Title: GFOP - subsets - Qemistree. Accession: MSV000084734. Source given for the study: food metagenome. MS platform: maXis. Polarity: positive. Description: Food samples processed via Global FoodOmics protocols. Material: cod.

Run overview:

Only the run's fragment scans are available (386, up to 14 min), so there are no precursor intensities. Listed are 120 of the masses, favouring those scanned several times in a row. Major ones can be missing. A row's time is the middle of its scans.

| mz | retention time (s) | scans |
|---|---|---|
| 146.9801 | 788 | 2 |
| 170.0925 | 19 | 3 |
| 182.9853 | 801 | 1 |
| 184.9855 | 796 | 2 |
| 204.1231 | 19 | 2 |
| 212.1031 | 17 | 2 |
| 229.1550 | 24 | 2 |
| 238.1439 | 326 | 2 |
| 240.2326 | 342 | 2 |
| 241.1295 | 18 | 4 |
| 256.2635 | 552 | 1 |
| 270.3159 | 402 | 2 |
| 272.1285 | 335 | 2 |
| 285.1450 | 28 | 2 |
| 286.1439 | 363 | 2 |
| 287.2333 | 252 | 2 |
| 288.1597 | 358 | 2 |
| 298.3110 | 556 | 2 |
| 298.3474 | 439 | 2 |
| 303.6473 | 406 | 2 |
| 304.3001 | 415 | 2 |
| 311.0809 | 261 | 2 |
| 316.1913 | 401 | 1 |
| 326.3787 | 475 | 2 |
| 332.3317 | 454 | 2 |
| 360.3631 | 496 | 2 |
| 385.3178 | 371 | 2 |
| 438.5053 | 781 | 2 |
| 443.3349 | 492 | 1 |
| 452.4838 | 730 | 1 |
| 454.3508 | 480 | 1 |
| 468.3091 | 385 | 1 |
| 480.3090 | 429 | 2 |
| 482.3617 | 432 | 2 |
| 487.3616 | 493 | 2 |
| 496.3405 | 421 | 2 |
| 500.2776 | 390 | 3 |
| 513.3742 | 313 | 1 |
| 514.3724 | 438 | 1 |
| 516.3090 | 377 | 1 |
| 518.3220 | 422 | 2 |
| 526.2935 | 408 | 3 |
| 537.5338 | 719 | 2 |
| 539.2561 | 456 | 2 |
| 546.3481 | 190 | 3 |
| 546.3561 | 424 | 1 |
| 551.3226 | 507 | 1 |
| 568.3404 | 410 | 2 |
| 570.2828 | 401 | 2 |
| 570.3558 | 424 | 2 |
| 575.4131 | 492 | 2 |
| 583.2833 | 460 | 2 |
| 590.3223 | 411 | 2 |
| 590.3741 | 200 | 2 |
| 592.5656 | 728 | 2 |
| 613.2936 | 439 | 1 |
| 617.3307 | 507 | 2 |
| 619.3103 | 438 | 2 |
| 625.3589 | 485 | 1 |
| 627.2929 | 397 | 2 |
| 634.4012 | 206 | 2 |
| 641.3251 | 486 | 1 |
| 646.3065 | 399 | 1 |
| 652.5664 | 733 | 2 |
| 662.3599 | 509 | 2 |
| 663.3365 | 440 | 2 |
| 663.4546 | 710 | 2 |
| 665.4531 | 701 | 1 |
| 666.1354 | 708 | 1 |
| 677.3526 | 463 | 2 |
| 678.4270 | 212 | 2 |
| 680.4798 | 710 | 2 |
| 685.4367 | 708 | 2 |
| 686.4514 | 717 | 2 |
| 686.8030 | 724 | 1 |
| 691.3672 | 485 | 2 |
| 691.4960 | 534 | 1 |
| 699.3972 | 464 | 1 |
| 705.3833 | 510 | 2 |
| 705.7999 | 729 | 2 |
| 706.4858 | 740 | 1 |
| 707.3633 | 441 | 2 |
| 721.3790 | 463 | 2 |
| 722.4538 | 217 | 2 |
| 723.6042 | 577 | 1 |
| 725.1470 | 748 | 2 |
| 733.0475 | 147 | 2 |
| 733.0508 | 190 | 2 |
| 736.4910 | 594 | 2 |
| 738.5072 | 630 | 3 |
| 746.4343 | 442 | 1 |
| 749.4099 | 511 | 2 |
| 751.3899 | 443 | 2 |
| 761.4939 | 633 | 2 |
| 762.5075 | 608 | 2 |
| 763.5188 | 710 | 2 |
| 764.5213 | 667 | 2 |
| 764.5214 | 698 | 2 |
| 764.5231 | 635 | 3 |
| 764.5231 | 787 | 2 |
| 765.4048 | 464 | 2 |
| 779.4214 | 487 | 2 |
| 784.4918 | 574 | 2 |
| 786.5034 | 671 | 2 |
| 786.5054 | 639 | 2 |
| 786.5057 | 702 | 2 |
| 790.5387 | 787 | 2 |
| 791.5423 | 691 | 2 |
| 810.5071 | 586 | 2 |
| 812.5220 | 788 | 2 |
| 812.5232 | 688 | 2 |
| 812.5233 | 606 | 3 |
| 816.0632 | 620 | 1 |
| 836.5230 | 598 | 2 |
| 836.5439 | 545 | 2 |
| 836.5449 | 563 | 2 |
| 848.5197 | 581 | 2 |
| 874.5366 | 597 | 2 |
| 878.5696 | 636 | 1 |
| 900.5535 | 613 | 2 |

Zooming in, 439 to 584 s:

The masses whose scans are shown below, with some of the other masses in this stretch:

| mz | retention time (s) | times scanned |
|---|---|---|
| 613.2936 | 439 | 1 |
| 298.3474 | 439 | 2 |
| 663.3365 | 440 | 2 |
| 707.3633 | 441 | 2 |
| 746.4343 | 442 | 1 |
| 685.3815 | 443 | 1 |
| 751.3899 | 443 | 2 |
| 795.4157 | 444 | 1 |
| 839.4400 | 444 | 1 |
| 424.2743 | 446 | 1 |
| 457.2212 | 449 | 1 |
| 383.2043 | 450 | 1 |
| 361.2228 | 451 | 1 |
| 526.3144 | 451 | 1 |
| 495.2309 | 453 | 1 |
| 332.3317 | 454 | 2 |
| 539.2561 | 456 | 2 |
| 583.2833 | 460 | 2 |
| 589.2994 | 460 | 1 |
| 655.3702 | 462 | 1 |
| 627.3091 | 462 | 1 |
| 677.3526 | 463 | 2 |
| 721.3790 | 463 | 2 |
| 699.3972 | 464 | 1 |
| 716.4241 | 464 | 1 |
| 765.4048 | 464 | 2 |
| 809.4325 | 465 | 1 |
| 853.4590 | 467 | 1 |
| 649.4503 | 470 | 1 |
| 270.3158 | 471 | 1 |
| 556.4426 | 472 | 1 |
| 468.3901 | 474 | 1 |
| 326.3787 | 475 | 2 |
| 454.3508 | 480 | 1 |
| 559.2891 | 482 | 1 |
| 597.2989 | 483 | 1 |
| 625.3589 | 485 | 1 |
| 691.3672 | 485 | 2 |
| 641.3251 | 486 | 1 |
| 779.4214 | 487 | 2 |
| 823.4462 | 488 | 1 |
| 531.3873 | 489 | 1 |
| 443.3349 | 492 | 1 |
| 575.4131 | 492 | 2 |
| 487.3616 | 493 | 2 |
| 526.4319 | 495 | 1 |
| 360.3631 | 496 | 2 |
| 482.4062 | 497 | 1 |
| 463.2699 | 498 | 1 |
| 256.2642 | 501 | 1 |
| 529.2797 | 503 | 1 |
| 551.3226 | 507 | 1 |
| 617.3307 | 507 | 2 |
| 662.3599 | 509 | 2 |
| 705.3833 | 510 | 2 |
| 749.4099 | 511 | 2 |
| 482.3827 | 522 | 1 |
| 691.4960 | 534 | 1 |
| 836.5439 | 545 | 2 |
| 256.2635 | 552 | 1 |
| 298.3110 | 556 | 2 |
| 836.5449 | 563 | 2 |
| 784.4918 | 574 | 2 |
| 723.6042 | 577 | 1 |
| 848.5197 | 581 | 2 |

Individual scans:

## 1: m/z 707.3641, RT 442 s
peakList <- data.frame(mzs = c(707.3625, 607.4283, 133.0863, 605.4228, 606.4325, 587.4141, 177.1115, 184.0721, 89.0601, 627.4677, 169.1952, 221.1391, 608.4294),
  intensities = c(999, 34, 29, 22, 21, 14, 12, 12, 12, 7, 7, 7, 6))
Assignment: Low-mass fragments fit 169.1952 C12H25+, 133.0863 C6H13O3+, 89.0601 C4H9O2+. Commonly read as 133.0863 (polyethylene glycol unit), 89.0601 (polyethylene glycol unit), though other structures fit. Formula: undetermined. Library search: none.

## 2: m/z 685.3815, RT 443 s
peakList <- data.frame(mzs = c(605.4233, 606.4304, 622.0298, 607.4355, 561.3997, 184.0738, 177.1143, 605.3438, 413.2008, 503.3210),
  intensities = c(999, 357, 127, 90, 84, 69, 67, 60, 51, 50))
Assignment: Ion C30H62NaO13S+, likely [M+Na]+ of C30H62O13S; structure open.
Structure candidates for C30H62O13S [M+Na]+, most likely first: CCCCCCCCCCCCOCCOCCOCCOCCOCCOCCOCCOCCOCCOS(=O)(=O)O (48%); not listed (52%)
Assigned peaks: 413.2008: C17H33O11+; 503.3210: C24H48NaO9+; 561.3997: C28H58NaO9+; 605.4233: C30H62NaO10+ (SO3 lost)

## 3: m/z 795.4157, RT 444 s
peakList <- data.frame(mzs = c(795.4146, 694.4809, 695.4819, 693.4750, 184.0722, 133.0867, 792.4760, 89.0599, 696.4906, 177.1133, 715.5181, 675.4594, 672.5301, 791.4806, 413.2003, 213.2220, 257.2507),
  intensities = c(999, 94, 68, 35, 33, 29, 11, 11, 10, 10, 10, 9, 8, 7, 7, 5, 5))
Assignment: Low-mass fragments fit 133.0867 C6H13O3+, 89.0599 C4H9O2+. Commonly read as 133.0867 (polyethylene glycol unit), though other structures fit. Formula: undetermined. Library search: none.

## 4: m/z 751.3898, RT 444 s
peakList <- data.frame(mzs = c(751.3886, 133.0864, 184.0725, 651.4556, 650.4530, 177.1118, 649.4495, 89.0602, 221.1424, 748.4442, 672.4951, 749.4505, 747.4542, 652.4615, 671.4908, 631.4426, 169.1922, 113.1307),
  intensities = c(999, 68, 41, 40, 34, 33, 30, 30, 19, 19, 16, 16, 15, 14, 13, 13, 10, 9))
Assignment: Low-mass fragments fit 133.0864 C6H13O3+, 89.0602 C4H9O2+. Commonly read as 133.0864 (polyethylene glycol unit), 89.0602 (polyethylene glycol unit), though other structures fit. Formula: undetermined. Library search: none.

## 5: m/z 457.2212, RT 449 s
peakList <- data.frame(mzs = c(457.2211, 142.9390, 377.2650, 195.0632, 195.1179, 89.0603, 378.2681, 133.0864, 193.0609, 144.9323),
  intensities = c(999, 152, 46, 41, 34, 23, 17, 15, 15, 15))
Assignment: Neutral losses: SO3 to 377.2650. Low-mass fragments fit 133.0864 C6H13O3+, 89.0603 C4H9O2+. Commonly read as 89.0603 (polyethylene glycol unit), though other structures fit. Formula: undetermined. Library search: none.

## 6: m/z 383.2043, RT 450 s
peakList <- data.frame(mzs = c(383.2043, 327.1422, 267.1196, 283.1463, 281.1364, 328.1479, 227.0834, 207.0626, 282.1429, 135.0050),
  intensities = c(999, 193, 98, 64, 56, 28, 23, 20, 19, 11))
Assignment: [M+Na]+ of C18H32O7; best candidate, uncertain: Tributyl citrate, CCCCOC(=O)CC(O)(CC(=O)OCCCC)C(=O)OCCCC.
Structure candidates for C18H32O7 [M+Na]+, most likely first: Tributyl citrate, CCCCOC(=O)CC(O)(CC(=O)OCCCC)C(=O)OCCCC (67%); tris(2-methylpropyl) 2-hydroxypropane-1,2,3-tricarboxylate, CC(C)COC(=O)CC(O)(CC(=O)OCC(C)C)C(=O)OCC(C)C (14%); dibutyl 2-(1-butylperoxyethenyl)-2-hydroxybutanedioate, C=C(OOCCCC)C(O)(CC(=O)OCCCC)C(=O)OCCCC (6%); not listed (13%)
Assigned peaks: 135.0050: C5H4NaO3+; 207.0626: C9H12NaO4+; 267.1196: C12H20NaO5+; 281.1364: C13H22NaO5+; 327.1422: C14H24NaO7+ (C4H8 lost); 383.2043: C18H32NaO7+ (precursor)

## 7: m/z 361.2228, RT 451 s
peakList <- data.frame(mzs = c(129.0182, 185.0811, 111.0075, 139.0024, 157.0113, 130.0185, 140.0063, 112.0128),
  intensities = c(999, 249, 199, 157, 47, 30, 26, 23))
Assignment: Appears at about the same time as scan 6, and the two masses fit one molecule, C18H32O7, as [M+Na]+ there and [M+H]+ here. Putatively Tributyl citrate (C18H32O7, [M+H]+): CCCCOC(=O)CC(O)(CC(=O)OCCCC)C(=O)OCCCC. Belongs to Organic acids and derivatives / Carboxylic acids and derivatives.
Assigned peaks: 111.0075: C5H3O3+; 129.0182: C5H5O4+; 185.0811: C9H13O4+

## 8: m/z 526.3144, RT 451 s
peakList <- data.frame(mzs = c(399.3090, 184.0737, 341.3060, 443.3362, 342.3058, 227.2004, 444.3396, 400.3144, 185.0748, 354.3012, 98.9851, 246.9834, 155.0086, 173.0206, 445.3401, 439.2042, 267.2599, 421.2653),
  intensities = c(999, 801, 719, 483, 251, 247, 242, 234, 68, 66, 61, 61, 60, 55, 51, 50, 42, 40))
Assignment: Best ion formula, uncertain: C24H49NO9P+. Class: Glycerophospholipids.
Assigned peaks: 98.9851: H4O4P+; 173.0206: C3H10O6P+; 184.0737: C5H15NO4P+; 227.2004: C14H27O2+; 341.3060: C21H41O3+; 354.3012: C21H40NO3+

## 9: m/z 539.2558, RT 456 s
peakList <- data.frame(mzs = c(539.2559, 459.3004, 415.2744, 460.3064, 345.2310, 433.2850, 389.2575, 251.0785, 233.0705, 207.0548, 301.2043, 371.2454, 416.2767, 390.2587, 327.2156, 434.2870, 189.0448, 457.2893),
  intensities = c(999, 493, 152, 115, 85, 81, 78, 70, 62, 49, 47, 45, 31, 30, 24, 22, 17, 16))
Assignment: Neutral losses: SO3 to 459.3004. Tentative formulas, best first: C23H44N2O8PS+, score 0.26. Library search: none.

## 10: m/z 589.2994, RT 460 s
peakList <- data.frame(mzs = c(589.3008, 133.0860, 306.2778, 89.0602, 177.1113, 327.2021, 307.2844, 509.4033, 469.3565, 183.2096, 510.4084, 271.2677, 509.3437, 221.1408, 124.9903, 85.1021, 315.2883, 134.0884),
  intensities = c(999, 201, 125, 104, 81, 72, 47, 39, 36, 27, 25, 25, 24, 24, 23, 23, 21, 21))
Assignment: Neutral losses: SO3 to 509.3437. Low-mass fragments fit 133.0860 C6H13O3+, 89.0602 C4H9O2+. Commonly read as 133.0860 (polyethylene glycol unit), 89.0602 (polyethylene glycol unit), though other structures fit. Formula: undetermined. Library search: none.

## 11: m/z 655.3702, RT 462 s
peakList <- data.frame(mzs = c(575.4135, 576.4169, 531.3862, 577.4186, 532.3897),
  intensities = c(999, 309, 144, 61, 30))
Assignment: Tentatively CCCCCCCCCCCCCOCCOCCOCCOCCOCCOCCOCCOCCOS(=O)(=O)O or a related isomer (C29H60O12S, [M+Na]+). Class: Organic sulfuric acids and derivatives.
Assigned peaks: 531.3862: C27H56NaO8+; 575.4135: C29H60NaO9+ (SO3 lost)

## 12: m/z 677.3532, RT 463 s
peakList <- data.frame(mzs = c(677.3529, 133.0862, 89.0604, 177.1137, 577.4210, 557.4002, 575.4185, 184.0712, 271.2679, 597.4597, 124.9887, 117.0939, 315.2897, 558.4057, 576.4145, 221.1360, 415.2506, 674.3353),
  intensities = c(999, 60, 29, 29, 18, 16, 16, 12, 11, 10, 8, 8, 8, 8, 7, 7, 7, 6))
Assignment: Appears at about the same time as scan 11, and together they fit one molecule, C29H60O12S, as [M+Na]+ there and [M+2Na-H]+ here. Without that clue: Low-mass fragments fit 133.0862 C6H13O3+, 89.0604 C4H9O2+. Commonly read as 133.0862 (polyethylene glycol unit), 89.0604 (polyethylene glycol unit), though other structures fit. Formula: undetermined. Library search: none.

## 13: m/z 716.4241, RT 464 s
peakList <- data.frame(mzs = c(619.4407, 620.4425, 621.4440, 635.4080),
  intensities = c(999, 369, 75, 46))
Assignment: Best ion formula, uncertain: C31H67NNaO13S+. Another ion of the same compound would help confirm this.
Assigned peaks: 619.4407: C31H64NaO10+ (H3NO3S lost)

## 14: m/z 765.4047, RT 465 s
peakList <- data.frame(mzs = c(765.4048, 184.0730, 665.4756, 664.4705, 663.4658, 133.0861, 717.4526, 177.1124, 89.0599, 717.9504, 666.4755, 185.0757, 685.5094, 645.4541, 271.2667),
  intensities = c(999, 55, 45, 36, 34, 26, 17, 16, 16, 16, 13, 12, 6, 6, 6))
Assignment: Low-mass fragments fit 133.0861 C6H13O3+, 89.0599 C4H9O2+. Commonly read as 133.0861 (polyethylene glycol unit), 89.0599 (polyethylene glycol unit), though other structures fit. Formula: undetermined. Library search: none.

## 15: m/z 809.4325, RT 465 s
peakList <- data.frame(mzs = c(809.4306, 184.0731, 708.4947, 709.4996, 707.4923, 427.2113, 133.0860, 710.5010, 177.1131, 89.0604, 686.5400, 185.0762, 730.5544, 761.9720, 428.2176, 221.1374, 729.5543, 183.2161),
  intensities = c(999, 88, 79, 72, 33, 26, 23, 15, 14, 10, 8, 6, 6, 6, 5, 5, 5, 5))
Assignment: Low-mass fragments fit 133.0860 C6H13O3+, 89.0604 C4H9O2+. Commonly read as 133.0860 (polyethylene glycol unit), though other structures fit. Formula: undetermined. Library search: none.

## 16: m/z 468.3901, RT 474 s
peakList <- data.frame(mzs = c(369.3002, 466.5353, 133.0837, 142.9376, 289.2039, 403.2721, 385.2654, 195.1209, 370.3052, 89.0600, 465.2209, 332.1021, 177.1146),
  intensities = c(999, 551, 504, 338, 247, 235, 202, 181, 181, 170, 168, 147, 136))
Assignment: Best ion formula, uncertain: C24H54NO7+. This spectrum alone may not be enough to confirm it. Some main peaks are unassigned, so the spectrum may be mixed.

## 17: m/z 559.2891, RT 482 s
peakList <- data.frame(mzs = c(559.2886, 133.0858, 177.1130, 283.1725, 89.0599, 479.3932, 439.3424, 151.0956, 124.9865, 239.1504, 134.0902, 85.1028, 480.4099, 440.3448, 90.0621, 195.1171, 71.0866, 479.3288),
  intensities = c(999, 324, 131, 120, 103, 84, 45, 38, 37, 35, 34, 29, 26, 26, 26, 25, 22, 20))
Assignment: Low-mass fragments fit 133.0858 C6H13O3+, 89.0599 C4H9O2+. Commonly read as 133.0858 (polyethylene glycol unit), 89.0599 (polyethylene glycol unit), though other structures fit. Formula: undetermined. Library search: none.

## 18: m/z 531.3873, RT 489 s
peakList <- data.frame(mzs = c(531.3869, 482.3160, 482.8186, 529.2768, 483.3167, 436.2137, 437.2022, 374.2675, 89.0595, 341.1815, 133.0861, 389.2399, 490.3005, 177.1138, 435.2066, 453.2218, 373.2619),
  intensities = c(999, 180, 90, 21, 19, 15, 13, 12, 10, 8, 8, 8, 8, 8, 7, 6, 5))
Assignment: Best ion formula, uncertain: C27H56NaO8+. Another ion of the same compound would help confirm this.

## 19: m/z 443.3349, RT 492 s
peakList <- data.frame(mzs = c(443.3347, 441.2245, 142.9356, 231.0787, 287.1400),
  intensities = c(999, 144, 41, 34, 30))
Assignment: Best ion formula, uncertain: C23H48NaO6+. Another ion of the same compound would help confirm this.

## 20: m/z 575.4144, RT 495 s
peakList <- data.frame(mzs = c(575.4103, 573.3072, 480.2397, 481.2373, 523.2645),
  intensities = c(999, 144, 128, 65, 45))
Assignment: Best ion formula, uncertain: C29H60NaO9+. Another ion of the same compound would help confirm this.

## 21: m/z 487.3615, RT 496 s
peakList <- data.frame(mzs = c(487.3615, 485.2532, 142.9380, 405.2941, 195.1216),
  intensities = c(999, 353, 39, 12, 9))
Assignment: Best ion formula, uncertain: C25H52NaO7+. Another ion of the same compound would help confirm this.

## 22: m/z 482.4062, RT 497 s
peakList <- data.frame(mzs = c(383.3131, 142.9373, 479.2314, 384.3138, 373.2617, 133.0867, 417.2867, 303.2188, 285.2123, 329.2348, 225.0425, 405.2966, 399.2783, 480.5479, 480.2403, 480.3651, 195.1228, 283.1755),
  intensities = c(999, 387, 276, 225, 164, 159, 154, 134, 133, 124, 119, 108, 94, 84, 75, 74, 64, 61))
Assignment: Best ion formula, uncertain: C25H56NO7+. This scan alone may not settle the call.

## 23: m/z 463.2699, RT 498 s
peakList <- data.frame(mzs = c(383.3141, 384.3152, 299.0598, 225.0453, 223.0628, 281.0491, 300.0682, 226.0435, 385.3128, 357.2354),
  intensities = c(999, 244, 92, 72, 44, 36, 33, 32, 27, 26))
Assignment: Tentatively 2-[2-(2-pentadecoxyethoxy)ethoxy]ethyl hydrogen sulfate, CCCCCCCCCCCCCCCOCCOCCOCCOS(=O)(=O)O or a related isomer (C21H44O7S, [M+Na]+). Class: Organic sulfuric acids and derivatives.
Assigned peaks: 223.0628: C8H15O5S+; 383.3141: C21H44NaO4+ (SO3 lost)

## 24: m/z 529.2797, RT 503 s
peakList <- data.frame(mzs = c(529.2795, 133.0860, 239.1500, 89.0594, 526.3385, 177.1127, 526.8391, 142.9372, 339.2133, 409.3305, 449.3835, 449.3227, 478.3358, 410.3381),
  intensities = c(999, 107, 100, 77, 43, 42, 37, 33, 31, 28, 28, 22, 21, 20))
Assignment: Neutral losses: SO3 to 449.3227. Low-mass fragments fit 133.0860 C6H13O3+, 89.0594 C4H9O2+. Commonly read as 133.0860 (polyethylene glycol unit), 89.0594 (polyethylene glycol unit), though other structures fit. Formula: undetermined. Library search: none.

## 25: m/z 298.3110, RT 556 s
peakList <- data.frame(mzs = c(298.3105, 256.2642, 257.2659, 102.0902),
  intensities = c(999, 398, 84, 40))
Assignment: Ion C19H40NO+, likely [M+H]+ of C19H39NO; structure open. Class: Fatty Acyls.
Assigned peaks: 256.2642: C16H34NO+ (C3H6 lost); 298.3105: C19H40NO+ (precursor)

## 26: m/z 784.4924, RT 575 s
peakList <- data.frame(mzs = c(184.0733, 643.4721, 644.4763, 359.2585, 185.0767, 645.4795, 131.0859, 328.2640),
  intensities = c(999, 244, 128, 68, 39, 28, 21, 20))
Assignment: Best ion formula, uncertain: C45H71NO8P+.
Assigned peaks: 184.0733: C5H15NO4P+; 359.2585: C23H35O3+; 643.4721: C43H63O4+

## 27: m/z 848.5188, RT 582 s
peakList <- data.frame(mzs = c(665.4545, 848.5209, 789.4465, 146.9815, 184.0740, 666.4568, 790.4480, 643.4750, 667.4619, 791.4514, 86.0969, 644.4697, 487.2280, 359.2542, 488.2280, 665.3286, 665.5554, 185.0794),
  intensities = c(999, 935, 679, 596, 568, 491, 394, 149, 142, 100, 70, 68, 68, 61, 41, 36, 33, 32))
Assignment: Probably PC 40:10, C48H76NO8P, as [M+Na]+.
Assigned peaks: 86.0969: C5H12N+; 146.9815: C2H5NaO4P+; 789.4465: C45H67NaO8P+ (C3H9N lost); 848.5209: C48H76NNaO8P+ (precursor)

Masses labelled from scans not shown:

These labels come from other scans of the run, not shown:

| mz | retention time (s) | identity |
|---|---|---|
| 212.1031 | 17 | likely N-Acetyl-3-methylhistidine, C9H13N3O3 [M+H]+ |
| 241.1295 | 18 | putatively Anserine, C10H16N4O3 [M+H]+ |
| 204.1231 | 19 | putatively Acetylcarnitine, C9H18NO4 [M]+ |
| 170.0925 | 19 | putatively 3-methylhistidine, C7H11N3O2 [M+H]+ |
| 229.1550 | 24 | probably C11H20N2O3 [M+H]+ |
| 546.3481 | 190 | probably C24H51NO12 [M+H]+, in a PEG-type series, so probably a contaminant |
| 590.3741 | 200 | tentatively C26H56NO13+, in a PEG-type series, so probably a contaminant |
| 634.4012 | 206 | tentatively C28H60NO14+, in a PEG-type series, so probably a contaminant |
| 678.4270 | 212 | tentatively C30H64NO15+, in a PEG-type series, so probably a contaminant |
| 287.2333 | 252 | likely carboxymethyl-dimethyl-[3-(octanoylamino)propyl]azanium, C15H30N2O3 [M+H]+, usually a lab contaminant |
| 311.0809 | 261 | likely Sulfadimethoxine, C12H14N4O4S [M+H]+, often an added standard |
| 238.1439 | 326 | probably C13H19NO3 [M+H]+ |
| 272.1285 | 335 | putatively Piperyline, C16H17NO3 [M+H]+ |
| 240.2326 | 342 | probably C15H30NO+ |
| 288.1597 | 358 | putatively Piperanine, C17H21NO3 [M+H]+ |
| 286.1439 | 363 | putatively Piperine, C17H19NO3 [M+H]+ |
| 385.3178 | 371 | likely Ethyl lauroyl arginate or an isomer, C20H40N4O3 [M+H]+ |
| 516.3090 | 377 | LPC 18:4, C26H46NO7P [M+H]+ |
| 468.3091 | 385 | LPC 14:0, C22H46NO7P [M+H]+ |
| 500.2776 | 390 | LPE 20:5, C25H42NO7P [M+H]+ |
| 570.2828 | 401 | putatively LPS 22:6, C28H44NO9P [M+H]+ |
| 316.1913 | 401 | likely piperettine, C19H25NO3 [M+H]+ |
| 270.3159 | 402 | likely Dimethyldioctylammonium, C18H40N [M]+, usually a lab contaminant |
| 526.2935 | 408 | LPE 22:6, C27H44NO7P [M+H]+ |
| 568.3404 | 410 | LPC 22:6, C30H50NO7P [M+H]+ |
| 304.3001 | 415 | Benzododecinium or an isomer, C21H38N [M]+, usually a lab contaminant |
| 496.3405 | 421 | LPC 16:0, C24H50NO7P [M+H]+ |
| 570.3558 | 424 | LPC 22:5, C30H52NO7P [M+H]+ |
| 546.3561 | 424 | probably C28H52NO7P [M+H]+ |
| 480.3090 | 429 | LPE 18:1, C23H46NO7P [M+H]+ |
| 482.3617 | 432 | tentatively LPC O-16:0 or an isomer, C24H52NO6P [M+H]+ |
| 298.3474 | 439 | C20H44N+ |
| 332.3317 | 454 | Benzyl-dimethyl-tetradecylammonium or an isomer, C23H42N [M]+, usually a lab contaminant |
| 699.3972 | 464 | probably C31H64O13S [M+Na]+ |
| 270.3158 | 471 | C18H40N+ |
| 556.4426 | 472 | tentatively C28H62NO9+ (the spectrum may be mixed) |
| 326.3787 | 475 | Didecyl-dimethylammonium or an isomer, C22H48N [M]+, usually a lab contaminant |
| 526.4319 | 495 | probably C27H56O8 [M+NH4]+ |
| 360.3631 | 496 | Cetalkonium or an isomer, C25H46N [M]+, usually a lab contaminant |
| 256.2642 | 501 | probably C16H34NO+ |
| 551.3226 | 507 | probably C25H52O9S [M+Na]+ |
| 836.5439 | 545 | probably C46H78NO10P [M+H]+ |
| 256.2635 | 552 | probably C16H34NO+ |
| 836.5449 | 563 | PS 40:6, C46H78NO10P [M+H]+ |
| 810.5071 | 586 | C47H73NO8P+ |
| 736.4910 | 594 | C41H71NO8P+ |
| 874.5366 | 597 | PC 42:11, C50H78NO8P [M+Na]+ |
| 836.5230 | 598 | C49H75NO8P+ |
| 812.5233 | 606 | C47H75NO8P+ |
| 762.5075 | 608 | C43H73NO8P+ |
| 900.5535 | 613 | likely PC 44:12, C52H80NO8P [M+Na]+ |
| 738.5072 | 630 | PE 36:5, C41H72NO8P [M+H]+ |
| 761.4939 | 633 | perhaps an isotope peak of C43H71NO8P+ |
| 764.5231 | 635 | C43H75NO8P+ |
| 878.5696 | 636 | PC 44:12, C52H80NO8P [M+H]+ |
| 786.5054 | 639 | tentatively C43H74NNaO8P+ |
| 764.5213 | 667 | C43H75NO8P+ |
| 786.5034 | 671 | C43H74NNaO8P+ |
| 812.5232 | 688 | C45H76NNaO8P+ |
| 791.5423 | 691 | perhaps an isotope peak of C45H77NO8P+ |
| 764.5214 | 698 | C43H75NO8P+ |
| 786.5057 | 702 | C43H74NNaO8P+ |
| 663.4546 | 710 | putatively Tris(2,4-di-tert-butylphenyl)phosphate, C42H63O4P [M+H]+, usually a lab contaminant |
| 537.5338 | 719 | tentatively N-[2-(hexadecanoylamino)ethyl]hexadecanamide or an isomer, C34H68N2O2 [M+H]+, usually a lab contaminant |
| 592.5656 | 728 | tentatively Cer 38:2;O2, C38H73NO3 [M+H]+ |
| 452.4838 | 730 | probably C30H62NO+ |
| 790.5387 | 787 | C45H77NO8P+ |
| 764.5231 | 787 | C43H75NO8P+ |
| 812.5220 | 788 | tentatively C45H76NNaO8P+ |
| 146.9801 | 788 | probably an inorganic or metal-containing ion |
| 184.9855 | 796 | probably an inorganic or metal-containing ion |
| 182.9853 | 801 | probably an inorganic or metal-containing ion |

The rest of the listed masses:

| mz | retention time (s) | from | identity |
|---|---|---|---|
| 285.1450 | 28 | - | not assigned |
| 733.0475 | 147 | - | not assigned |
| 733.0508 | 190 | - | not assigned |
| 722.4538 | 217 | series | likely a PEG-type polymer or detergent, one of a series 44.026 Da apart in neutral mass |
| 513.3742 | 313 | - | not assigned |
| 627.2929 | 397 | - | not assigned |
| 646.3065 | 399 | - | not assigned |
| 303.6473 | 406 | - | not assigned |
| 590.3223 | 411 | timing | probably [M+Na]+ of the molecule that gives 568.3404 (LPC 22:6) |
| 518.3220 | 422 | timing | probably [M+Na]+ of the molecule that gives 496.3405 (LPC 16:0) |
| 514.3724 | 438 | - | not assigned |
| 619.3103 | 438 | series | likely a PEG-type polymer or detergent, one of a series 44.026 Da apart in neutral mass |
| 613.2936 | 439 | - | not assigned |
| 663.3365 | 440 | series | likely a PEG-type polymer or detergent, one of a series 44.026 Da apart in neutral mass |
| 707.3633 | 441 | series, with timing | probably [M+2Na-H]+ of the molecule that gives 685.3815 (C30H62O13S) |
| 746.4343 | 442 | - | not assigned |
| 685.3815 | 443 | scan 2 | probably C30H62O13S [M+Na]+ |
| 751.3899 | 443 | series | likely a PEG-type polymer or detergent, one of a series 44.026 Da apart in neutral mass |
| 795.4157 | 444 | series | likely a PEG-type polymer or detergent, one of a series 44.026 Da apart in neutral mass |
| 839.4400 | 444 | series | likely a PEG-type polymer or detergent, one of a series 44.026 Da apart in neutral mass |
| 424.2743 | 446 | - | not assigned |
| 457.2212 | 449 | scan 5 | not assigned |
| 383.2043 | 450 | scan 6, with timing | probably [M+Na]+ of the molecule that gives 361.2228 (putatively Tributyl citrate), usually a lab contaminant |
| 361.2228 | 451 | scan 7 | putatively Tributyl citrate, C18H32O7 [M+H]+, usually a lab contaminant |
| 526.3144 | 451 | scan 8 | tentatively C24H49NO9P+ |
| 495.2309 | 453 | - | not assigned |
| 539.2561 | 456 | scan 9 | not assigned |
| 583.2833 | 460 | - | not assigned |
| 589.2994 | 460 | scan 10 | not assigned |
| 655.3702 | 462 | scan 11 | tentatively CCCCCCCCCCCCCOCCOCCOCCOCCOCCOCCOCCOCCOS(=O)(=O)O or an isomer, C29H60O12S [M+Na]+, usually a lab contaminant |
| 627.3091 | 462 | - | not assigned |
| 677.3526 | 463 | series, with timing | probably [M+2Na-H]+ of the molecule that gives 655.3702 (C29H60O12S), usually a lab contaminant |
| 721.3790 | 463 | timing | probably [M+2Na-H]+ of the molecule that gives 699.3972 (C31H64O13S) |
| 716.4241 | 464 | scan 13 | tentatively C31H67NNaO13S+ |
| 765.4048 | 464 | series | likely a PEG-type polymer or detergent, one of a series 44.026 Da apart in neutral mass |
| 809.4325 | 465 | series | likely a PEG-type polymer or detergent, one of a series 44.026 Da apart in neutral mass |
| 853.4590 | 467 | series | likely a PEG-type polymer or detergent, one of a series 44.026 Da apart in neutral mass |
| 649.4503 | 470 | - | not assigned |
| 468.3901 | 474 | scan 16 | tentatively C24H54NO7+ (the spectrum may be mixed) |
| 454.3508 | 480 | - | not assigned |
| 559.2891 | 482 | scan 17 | not assigned |
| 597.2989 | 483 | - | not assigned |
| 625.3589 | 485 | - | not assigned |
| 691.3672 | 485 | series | likely a PEG-type polymer or detergent, one of a series 44.026 Da apart in neutral mass |
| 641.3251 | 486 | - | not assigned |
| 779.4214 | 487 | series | likely a PEG-type polymer or detergent, one of a series 44.026 Da apart in neutral mass |
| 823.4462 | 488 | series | likely a PEG-type polymer or detergent, one of a series 44.026 Da apart in neutral mass |
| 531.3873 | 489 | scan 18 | tentatively C27H56NaO8+ |
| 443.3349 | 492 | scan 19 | tentatively C23H48NaO6+ |
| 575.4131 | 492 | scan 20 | tentatively C29H60NaO9+ |
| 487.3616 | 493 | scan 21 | tentatively C25H52NaO7+ |
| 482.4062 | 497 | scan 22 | tentatively C25H56NO7+ |
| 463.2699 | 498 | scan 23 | tentatively 2-[2-(2-pentadecoxyethoxy)ethoxy]ethyl hydrogen sulfate or an isomer, C21H44O7S [M+Na]+, usually a lab contaminant |
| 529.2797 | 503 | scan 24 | not assigned |
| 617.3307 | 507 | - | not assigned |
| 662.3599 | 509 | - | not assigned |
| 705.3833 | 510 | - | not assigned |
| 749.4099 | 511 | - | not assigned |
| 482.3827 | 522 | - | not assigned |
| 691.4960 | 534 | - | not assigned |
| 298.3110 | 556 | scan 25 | probably C19H39NO [M+H]+ |
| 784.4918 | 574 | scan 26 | tentatively C45H71NO8P+ |
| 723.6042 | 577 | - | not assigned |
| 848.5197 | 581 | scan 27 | likely PC 40:10, C48H76NO8P [M+Na]+ |
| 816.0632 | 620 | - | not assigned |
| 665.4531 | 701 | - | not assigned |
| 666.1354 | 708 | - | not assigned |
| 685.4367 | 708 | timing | probably [M+Na]+ of the molecule that gives 663.4546 (putatively Tris(2,4-di-tert-butylphenyl)phosphate), usually a lab contaminant |
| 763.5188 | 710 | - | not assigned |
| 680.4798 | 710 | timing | probably [M+NH4]+ of the molecule that gives 663.4546 (putatively Tris(2,4-di-tert-butylphenyl)phosphate), usually a lab contaminant |
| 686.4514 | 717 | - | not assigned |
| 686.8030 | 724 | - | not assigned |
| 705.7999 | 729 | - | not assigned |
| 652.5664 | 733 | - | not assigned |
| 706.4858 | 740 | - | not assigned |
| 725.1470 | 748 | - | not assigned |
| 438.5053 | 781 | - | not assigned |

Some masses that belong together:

- At 410 s, 2 masses probably come from one molecule, LPC 22:6 (C30H50NO7P): 568.3404 [M+H]+ and 590.3223 [M+Na]+.
- At 421 s, 2 masses probably come from one molecule, LPC 16:0 (C24H50NO7P): 496.3405 [M+H]+ and 518.3220 [M+Na]+.
- At 443 s, 2 masses probably come from one molecule, C30H62O13S: 685.3815 [M+Na]+ and 707.3633 [M+2Na-H]+.
- At 451 s, 2 masses probably come from one molecule, putatively Tributyl citrate (C18H32O7), usually a lab contaminant: 361.2228 [M+H]+ and 383.2043 [M+Na]+.
- At 462 s, 2 masses probably come from one molecule, tentatively CCCCCCCCCCCCCOCCOCCOCCOCCOCCOCCOCCOCCOS(=O)(=O)O or an isomer (C29H60O12S), usually a lab contaminant: 655.3702 [M+Na]+ and 677.3526 [M+2Na-H]+.
- At 464 s, 2 masses probably come from one molecule, C31H64O13S: 699.3972 [M+Na]+ and 721.3790 [M+2Na-H]+.
- At 710 s, 3 masses probably come from one molecule, putatively Tris(2,4-di-tert-butylphenyl)phosphate (C42H63O4P), usually a lab contaminant: 663.4546 [M+H]+, 685.4367 [M+Na]+ and 680.4798 [M+NH4]+.